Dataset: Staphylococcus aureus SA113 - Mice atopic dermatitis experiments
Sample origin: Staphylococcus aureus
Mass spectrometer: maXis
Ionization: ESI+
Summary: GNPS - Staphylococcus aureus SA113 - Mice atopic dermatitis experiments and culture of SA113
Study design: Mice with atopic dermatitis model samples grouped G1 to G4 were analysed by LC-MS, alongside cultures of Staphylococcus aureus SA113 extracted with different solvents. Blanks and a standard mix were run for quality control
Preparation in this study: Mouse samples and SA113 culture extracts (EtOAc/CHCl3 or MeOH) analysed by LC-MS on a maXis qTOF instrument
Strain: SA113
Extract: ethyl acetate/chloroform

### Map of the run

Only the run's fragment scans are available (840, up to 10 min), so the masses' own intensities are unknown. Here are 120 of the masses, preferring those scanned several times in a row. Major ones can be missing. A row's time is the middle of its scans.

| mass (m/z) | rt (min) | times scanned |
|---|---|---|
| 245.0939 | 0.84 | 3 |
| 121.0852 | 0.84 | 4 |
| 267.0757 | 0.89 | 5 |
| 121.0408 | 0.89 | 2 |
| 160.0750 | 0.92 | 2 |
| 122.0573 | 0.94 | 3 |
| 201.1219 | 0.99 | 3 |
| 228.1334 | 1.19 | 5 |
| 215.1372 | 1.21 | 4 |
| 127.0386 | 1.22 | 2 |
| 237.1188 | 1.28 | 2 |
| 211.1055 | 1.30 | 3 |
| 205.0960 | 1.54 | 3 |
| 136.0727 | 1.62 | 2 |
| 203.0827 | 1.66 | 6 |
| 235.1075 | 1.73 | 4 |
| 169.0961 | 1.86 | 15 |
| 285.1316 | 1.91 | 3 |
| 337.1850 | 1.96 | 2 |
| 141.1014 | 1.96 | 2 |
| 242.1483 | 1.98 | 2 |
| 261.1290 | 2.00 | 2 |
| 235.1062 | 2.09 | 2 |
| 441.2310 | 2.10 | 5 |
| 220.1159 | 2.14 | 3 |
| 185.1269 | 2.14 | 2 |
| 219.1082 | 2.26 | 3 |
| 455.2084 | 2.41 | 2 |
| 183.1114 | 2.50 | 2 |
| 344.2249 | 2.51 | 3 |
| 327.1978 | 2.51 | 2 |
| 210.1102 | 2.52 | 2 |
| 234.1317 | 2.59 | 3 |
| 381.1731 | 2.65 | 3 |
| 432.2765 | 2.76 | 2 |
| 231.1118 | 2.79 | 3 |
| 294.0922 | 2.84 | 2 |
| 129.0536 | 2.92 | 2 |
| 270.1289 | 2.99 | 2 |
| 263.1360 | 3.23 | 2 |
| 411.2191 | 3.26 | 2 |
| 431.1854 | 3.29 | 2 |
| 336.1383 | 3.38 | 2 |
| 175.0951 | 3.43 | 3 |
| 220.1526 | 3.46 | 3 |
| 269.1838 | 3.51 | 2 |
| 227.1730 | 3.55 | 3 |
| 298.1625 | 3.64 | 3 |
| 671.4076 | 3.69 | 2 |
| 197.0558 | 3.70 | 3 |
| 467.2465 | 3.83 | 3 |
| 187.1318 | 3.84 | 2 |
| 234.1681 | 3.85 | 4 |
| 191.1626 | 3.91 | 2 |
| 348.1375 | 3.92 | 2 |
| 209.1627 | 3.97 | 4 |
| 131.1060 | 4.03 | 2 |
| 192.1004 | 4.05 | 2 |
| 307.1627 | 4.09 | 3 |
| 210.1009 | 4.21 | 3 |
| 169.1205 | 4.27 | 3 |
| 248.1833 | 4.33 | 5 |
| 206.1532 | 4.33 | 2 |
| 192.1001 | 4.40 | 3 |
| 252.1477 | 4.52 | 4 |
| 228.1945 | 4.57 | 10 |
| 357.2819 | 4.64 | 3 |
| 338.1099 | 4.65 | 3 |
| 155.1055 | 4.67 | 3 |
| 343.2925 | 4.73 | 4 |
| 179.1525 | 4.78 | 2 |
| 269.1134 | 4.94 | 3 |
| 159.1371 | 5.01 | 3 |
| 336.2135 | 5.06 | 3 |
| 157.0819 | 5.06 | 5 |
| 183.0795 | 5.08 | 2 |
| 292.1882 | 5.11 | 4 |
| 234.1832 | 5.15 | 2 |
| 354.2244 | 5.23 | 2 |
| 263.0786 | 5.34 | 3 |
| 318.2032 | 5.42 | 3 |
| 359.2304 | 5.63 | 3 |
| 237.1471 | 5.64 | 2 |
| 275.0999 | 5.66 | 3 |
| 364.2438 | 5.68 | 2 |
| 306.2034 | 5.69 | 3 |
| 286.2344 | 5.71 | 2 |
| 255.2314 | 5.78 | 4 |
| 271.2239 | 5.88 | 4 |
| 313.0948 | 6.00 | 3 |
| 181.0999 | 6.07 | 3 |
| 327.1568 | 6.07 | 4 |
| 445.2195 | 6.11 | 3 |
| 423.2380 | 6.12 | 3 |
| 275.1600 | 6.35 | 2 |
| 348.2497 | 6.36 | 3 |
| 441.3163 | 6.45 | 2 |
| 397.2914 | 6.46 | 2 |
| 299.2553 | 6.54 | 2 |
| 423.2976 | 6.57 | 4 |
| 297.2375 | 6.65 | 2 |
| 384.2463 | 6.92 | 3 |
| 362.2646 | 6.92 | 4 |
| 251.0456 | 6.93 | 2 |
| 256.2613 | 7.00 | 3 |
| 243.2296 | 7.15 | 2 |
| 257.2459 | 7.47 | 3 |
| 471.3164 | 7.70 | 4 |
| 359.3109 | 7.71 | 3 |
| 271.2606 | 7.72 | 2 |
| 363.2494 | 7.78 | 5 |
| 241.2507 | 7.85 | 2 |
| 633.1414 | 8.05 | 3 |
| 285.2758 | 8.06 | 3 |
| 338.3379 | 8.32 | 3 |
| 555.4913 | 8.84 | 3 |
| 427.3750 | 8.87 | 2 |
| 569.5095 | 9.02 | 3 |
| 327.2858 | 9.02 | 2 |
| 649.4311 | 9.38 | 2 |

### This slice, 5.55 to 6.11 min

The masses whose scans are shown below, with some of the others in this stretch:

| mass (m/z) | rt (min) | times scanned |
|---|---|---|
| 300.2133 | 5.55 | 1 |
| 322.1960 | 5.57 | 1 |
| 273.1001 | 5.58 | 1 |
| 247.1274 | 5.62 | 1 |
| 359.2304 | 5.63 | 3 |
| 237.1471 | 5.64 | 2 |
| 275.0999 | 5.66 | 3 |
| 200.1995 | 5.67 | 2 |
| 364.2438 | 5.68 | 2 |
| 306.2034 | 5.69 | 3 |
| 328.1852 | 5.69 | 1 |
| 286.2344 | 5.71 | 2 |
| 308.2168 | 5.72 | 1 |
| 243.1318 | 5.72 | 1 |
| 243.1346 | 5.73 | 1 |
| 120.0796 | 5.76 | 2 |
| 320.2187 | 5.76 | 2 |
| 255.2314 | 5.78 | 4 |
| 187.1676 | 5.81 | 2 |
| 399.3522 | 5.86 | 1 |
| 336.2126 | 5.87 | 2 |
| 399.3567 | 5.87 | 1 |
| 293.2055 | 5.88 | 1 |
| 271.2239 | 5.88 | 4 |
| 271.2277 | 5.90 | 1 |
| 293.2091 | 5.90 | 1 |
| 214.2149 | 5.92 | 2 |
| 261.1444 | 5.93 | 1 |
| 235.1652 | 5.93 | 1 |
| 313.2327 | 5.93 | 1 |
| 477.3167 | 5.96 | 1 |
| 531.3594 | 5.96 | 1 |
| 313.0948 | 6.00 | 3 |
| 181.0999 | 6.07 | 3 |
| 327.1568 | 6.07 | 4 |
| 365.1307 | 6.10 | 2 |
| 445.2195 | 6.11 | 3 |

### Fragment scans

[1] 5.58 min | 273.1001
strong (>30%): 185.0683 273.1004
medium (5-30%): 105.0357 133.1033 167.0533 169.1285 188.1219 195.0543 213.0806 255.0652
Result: Neutral losses: C2H4O2 to 213.0806, C6H6 to 195.0543.

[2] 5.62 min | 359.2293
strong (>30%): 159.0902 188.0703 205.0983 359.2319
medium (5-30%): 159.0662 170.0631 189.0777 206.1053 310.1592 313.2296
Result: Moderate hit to C10:0 N-Acyl Tryptophan, C(CC)CCCCCCC(=O)NC(Cc1c[nH]c2ccccc12)C(=O)O; C21H30N2O3 as [M+H]+. The formula is firmer than the structure.
Peak formulas, by exact mass:
- 359.2319 = precursor
- 313.2296 = C20H29N2O+ (CH2O2 lost)
- 205.0983 = C11H13N2O2+
- 188.0703 = C11H10NO2+

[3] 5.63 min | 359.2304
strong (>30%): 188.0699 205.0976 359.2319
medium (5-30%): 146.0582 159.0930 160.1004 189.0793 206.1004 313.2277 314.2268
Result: [M+H]+ of C21H30N2O3; best candidate, uncertain: C10:0 N-Acyl Tryptophan, CCCCCCCCCC(=O)NC(Cc1c[nH]c2ccccc12)C(=O)O. Class: Carboxylic acids and derivatives.
Chance of each structure for C21H30N2O3 [M+H]+:
- C10:0 N-Acyl Tryptophan, CCCCCCCCCC(=O)NC(Cc1c[nH]c2ccccc12)C(=O)O (52%)
- something else (48%)
Peak formulas, by exact mass:
- 359.2319 = precursor
- 313.2277 = C20H29N2O+ (CH2O2 lost)
- 205.0976 = C11H13N2O2+
- 188.0699 = C11H10NO2+
- 159.0930 = C10H11N2+

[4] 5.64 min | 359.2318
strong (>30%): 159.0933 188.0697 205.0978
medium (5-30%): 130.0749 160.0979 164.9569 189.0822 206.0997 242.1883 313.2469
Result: [M+H]+ of C21H30N2O3; probably C10:0 N-Acyl Tryptophan, CCCCCCCCCC(=O)NC(Cc1c[nH]c2ccccc12)C(=O)O or a near isomer. Class: Carboxylic acids and derivatives.
Chance of each structure for C21H30N2O3 [M+H]+:
- C10:0 N-Acyl Tryptophan, CCCCCCCCCC(=O)NC(Cc1c[nH]c2ccccc12)C(=O)O (43%)
- something else (57%)
Peak formulas, by exact mass:
- 205.0978 = C11H13N2O2+
- 188.0697 = C11H10NO2+
- 159.0933 = C10H11N2+

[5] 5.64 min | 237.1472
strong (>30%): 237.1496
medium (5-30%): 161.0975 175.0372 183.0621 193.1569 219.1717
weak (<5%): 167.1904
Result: Best ion formula, uncertain: C14H21O3+. This ion alone may not settle the call.

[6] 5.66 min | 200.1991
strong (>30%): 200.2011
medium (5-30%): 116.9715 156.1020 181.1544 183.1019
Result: Best ion formula, uncertain: C12H26NO+.

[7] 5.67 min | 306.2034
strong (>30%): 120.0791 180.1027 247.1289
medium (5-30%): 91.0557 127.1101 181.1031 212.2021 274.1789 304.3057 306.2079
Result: Best ion formula, uncertain: C18H28NO3+.
Chance of each structure for C18H27NO3 [M+H]+:
- methyl 2-(octanoylamino)-3-phenylpropanoate, CCCCCCCC(=O)NC(Cc1ccccc1)C(=O)OC (in silico) (7%)
- Phe-C9:0, CCCCCCCCC(=O)NC(Cc1ccccc1)C(=O)O (4%)
- something else (89%)
Peak formulas, by exact mass:
- 306.2079 = precursor
- 274.1789 = C17H24NO2+ (CH4O lost)
- 180.1027 = C10H14NO2+
- 91.0557 = C7H7+

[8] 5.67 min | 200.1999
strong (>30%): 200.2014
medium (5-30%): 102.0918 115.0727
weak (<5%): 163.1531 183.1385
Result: Ion C12H26NO+, likely [M+H]+ of C12H25NO; structure open.

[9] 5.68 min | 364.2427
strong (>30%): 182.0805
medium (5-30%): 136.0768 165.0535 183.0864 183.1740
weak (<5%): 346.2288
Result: [M+H]+ of C21H33NO4; probably N-Dodecanoyl-Tyrosine, CCCCCCCCCCCC(=O)NC(Cc1ccc(O)cc1)C(=O)O or a near isomer. Class: Carboxylic acids and derivatives.
Peak formulas, by exact mass:
- 183.1740 = C12H23O+
- 182.0805 = C9H12NO3+
- 165.0535 = C9H9O3+
- 136.0768 = C8H10NO+

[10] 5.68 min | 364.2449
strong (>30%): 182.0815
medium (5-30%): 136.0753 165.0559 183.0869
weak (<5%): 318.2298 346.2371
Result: Tentatively N-Dodecanoyl-Tyrosine, CCCCCCCCCCCC(=O)NC(Cc1ccc(O)cc1)C(=O)O or a related isomer (C21H33NO4, [M+H]+). Class: Carboxylic acids and derivatives.
Chance of each structure for C21H33NO4 [M+H]+:
- N-Dodecanoyl-Tyrosine, CCCCCCCCCCCC(=O)NC(Cc1ccc(O)cc1)C(=O)O (43%)
- something else (57%)
Peak formulas, by exact mass:
- 346.2371 = C21H32NO3+ (H2O lost)
- 182.0815 = C9H12NO3+
- 165.0559 = C9H9O3+
- 136.0753 = C8H10NO+

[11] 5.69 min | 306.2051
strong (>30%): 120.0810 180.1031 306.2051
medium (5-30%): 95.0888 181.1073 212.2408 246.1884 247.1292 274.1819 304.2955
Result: [M+H]+ of C18H27NO3; probably Phe-C9:0, CCCCCCCCC(=O)NC(Cc1ccccc1)C(=O)O or a near isomer.
Chance of each structure for C18H27NO3 [M+H]+:
- Phe-C9:0, CCCCCCCCC(=O)NC(Cc1ccccc1)C(=O)O (38%)
- 3-(octanoylamino)-4-phenylbutanoic acid, CCCCCCCC(=O)NC(CC(=O)O)Cc1ccccc1 (3%)
- methyl 2-(octanoylamino)-3-phenylpropanoate, CCCCCCCC(=O)NC(Cc1ccccc1)C(=O)OC (in silico) (3%)
- something else (56%)
Peak formulas, by exact mass:
- 306.2051 = precursor
- 274.1819 = C17H24NO2+ (CH4O lost)
- 180.1031 = C10H14NO2+
- 120.0810 = C8H10N+

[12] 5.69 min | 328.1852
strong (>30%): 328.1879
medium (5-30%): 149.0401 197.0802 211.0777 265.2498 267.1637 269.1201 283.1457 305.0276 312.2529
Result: Comes out with scan 11, and together they fit one molecule, C18H27NO3, as [M+H]+ there and [M+Na]+ here. So this ion is probably C18H27NNaO3+.

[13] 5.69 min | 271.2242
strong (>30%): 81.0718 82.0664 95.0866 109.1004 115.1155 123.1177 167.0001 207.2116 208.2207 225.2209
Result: Best ion formula, uncertain: C16H31O3+.

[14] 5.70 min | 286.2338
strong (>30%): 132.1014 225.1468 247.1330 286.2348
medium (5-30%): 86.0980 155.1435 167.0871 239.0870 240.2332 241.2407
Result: Ion C16H32NO3+, likely [M+H]+ of C16H31NO3; structure open. Class: Carboxylic acids and derivatives.
Chance of each structure for C16H31NO3 [M+H]+:
- 2-(decanoylamino)hexanoic acid, CCCCCCCCCC(=O)NC(CCCC)C(=O)O (14%)
- Leu-C10:0, CCCCCCCCCC(=O)NC(CC(C)C)C(=O)O (4%)
- something else (82%)
Peak formulas, by exact mass:
- 240.2332 = C15H30NO+ (CH2O2 lost)
- 155.1435 = C10H19O+
- 132.1014 = C6H14NO2+
- 86.0980 = C5H12N+

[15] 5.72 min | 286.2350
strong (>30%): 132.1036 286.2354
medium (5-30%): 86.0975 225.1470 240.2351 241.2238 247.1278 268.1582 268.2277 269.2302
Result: Ion C16H32NO3+, likely [M+H]+ of C16H31NO3; structure open. Class: Carboxylic acids and derivatives.
Chance of each structure for C16H31NO3 [M+H]+:
- Leu-C10:0, CCCCCCCCCC(=O)NC(CC(C)C)C(=O)O (6%)
- 2-(decanoylamino)-3-methylpentanoic acid, CCCCCCCCCC(=O)NC(C(=O)O)C(C)CC (in silico) (5%)
- something else (89%)
Peak formulas, by exact mass:
- 286.2354 = precursor
- 268.2277 = C16H30NO2+ (H2O lost)
- 240.2351 = C15H30NO+ (CH2O2 lost)
- 132.1036 = C6H14NO2+
- 86.0975 = C5H12N+

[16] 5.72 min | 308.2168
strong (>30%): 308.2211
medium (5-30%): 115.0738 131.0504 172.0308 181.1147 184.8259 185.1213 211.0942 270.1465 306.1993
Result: Comes out with scan 14, and the two masses fit one molecule, C16H31NO3, as [M+H]+ there and [M+Na]+ here. That would make the ion C16H31NNaO3+.

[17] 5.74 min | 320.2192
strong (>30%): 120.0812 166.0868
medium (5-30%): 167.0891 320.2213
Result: Phe-C10:0, C19H29NO3, [M+H]+, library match (level 2). SMILES CCCCCCCCCC(=O)NC(Cc1ccccc1)C(=O)O Stereochemistry is not determined.
Peak formulas, by exact mass:
- 320.2213 = precursor
- 166.0868 = C9H12NO2+ (piece *NC(Cc1ccccc1)C(=O)O)
- 120.0812 = C8H10N+ phenylalanine immonium

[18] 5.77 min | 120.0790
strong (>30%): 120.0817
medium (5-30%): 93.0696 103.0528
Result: Best ion formula, uncertain: C8H10N+. May be an in-source fragment.
Peak formulas, by exact mass:
- 120.0817 = precursor
- 93.0696 = C7H9+ (HCN lost)

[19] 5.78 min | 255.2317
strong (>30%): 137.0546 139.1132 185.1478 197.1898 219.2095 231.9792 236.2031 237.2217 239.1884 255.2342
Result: Best ion formula, uncertain: C16H31O2+.

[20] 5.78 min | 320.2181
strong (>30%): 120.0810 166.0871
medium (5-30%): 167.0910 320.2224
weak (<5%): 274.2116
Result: Likely Phe-C10:0, CCCCCCCCCC(=O)NC(Cc1ccccc1)C(=O)O (C19H29NO3, [M+H]+). Class: Carboxylic acids and derivatives.
Chance of each structure for C19H29NO3 [M+H]+:
- Phe-C10:0, CCCCCCCCCC(=O)NC(Cc1ccccc1)C(=O)O (77%)
- something else (23%)
Peak formulas, by exact mass:
- 320.2224 = precursor
- 166.0871 = C9H12NO2+ (piece *NC(Cc1ccccc1)C(=O)O)
- 120.0810 = C8H10N+ phenylalanine immonium

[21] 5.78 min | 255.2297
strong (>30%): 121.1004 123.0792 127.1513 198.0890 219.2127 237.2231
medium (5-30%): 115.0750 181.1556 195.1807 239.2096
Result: The ion is C16H31O2+.

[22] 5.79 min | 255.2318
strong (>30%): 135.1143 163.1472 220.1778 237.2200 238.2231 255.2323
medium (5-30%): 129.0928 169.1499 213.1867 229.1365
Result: Best ion formula, uncertain: C16H31O2+. Much of the strong signal is not assigned to this ion.

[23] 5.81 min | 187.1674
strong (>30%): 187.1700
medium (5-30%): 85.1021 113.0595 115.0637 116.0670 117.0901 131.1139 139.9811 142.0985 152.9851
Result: Best ion formula, uncertain: C11H23O2+.

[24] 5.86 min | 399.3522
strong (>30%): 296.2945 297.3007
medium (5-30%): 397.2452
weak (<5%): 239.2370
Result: Tentatively pendecamaine, CCCCCCCCCCCCCCCC(=O)NCCC[N+](C)(C)CC(=O)[O-] or a related isomer (C23H46N2O3, [M+H]+). This scan alone may not settle the call.
Peak formulas, by exact mass:
- 296.2945 = C19H38NO+
- 239.2370 = C16H31O+

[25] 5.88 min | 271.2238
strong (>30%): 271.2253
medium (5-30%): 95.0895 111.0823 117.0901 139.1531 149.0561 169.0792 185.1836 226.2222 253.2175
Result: Best ion formula, uncertain: C16H31O3+. This scan alone may not settle the call.

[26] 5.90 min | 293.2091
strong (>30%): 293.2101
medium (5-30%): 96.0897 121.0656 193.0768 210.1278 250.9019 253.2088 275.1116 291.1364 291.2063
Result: Best ion formula, uncertain: C16H30NaO3+. This ion alone may not settle the call.

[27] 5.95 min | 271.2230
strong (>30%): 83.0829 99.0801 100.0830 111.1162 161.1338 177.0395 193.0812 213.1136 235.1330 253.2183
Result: Best ion formula, uncertain: C16H31O3+. This scan alone may not settle the call.

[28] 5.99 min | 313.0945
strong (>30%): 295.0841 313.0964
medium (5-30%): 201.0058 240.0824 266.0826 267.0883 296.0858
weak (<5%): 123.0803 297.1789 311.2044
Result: Best ion formula, uncertain: C20H13N2O2+. This scan alone may not settle the call.

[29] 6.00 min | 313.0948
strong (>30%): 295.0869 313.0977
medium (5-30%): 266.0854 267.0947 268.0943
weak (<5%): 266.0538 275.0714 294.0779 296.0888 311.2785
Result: Ion C20H13N2O2+, likely [M+H]+ of C20H12N2O2; structure open.
Peak formulas, by exact mass:
- 313.0977 = precursor
- 295.0869 = C20H11N2O+ (H2O lost)
- 267.0947 = C19H11N2+ (CH2O2 lost)

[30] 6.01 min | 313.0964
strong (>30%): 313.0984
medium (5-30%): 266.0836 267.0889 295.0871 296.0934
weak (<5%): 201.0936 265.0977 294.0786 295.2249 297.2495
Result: Ion C20H13N2O2+, likely [M+H]+ of C20H12N2O2; structure open. This scan alone may not settle the call.
Peak formulas, by exact mass:
- 313.0984 = precursor
- 295.0871 = C20H11N2O+ (H2O lost)

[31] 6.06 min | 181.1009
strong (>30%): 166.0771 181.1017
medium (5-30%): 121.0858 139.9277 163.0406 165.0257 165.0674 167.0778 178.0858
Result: The ion is C14H13+. This scan alone may not settle the call.

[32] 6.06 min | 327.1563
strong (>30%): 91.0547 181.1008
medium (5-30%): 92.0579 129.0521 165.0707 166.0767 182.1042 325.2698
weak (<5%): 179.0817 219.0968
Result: The ion is C20H23O4+. Class: Benzene and substituted derivatives.
Chance of each structure for C20H22O4 [M+H]+:
- dibenzyl hexanedioate, O=C(CCCCC(=O)OCc1ccccc1)OCc1ccccc1 (37%)
- OC1C(OCc2ccccc2)C=COC1COCc1ccccc1 (10%)
- something else (53%)
Peak formulas, by exact mass:
- 181.1008 = C14H13+
- 165.0707 = C13H9+
- 91.0547 = C7H7+

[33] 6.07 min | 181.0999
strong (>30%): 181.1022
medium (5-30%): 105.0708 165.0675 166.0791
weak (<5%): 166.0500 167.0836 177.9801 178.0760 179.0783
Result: Best ion formula, uncertain: C14H13+. This scan alone may not settle the call.

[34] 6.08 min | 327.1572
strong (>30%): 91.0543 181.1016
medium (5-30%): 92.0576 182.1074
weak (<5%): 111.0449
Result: The ion is C20H23O4+. Class: Benzene and substituted derivatives.
Chance of each structure for C20H22O4 [M+H]+:
- dibenzyl hexanedioate, O=C(CCCCC(=O)OCc1ccccc1)OCc1ccccc1 (37%)
- OC1C(OCc2ccccc2)C=COC1COCc1ccccc1 (10%)
- something else (53%)
Peak formulas, by exact mass:
- 181.1016 = C14H13+
- 111.0449 = C6H7O2+
- 91.0543 = C7H7+

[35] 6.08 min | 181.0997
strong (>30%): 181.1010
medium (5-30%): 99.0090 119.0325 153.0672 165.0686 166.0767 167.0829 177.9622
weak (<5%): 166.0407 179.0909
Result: The ion is C14H13+. This scan alone may not settle the call.

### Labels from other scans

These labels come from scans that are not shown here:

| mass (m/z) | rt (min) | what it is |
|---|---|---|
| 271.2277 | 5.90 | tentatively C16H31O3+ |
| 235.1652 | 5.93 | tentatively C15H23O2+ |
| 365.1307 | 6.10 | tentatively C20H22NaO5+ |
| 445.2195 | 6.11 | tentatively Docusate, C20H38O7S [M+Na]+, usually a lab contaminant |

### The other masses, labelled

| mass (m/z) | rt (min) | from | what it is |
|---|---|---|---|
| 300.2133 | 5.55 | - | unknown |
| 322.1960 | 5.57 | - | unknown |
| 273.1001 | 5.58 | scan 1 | unknown |
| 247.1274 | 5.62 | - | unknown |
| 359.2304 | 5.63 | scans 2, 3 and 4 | likely C10:0 N-Acyl Tryptophan or an isomer, C21H30N2O3 [M+H]+ |
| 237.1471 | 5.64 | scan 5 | tentatively C14H21O3+ |
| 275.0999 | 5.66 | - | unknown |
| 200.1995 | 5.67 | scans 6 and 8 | probably C12H25NO [M+H]+ |
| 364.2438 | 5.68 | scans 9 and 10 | likely N-Dodecanoyl-Tyrosine or an isomer, C21H33NO4 [M+H]+ |
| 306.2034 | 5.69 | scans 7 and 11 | likely Phe-C9:0 or an isomer, C18H27NO3 [M+H]+ |
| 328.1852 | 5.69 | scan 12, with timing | probably [M+Na]+ of the molecule that gives 306.2034 (likely Phe-C9:0 or an isomer) |
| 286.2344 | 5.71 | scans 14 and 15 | probably C16H31NO3 [M+H]+ |
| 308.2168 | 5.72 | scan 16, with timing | probably [M+Na]+ of the molecule that gives 286.2344 (C16H31NO3) |
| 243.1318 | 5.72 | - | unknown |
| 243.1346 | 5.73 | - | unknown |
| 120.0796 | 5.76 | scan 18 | tentatively C8H10N+ |
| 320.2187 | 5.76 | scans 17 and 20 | putatively Phe-C10:0, C19H29NO3 [M+H]+ |
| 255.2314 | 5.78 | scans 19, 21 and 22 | tentatively C16H31O2+ |
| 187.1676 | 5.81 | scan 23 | tentatively C11H23O2+ |
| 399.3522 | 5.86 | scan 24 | tentatively pendecamaine or an isomer, C23H46N2O3 [M+H]+, usually a lab contaminant |
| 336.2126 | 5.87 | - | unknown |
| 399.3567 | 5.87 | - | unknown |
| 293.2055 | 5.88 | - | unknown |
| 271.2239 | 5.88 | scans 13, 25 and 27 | tentatively C16H31O3+ |
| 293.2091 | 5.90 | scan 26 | tentatively C16H30NaO3+ |
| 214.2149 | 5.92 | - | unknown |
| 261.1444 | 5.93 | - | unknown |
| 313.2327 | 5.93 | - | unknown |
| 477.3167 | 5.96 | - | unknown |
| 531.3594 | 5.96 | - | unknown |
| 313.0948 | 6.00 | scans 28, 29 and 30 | probably C20H12N2O2 [M+H]+ |
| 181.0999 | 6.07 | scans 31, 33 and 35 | probably C14H13+ |
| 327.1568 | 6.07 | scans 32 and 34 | C20H23O4+ |

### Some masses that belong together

- At 5.69 min, 2 masses probably come from one molecule, likely Phe-C9:0 or an isomer (C18H27NO3): 306.2034 [M+H]+ and 328.1852 [M+Na]+.
- At 5.71 min, 2 masses probably come from one molecule, C16H31NO3: 286.2344 [M+H]+ and 308.2168 [M+Na]+.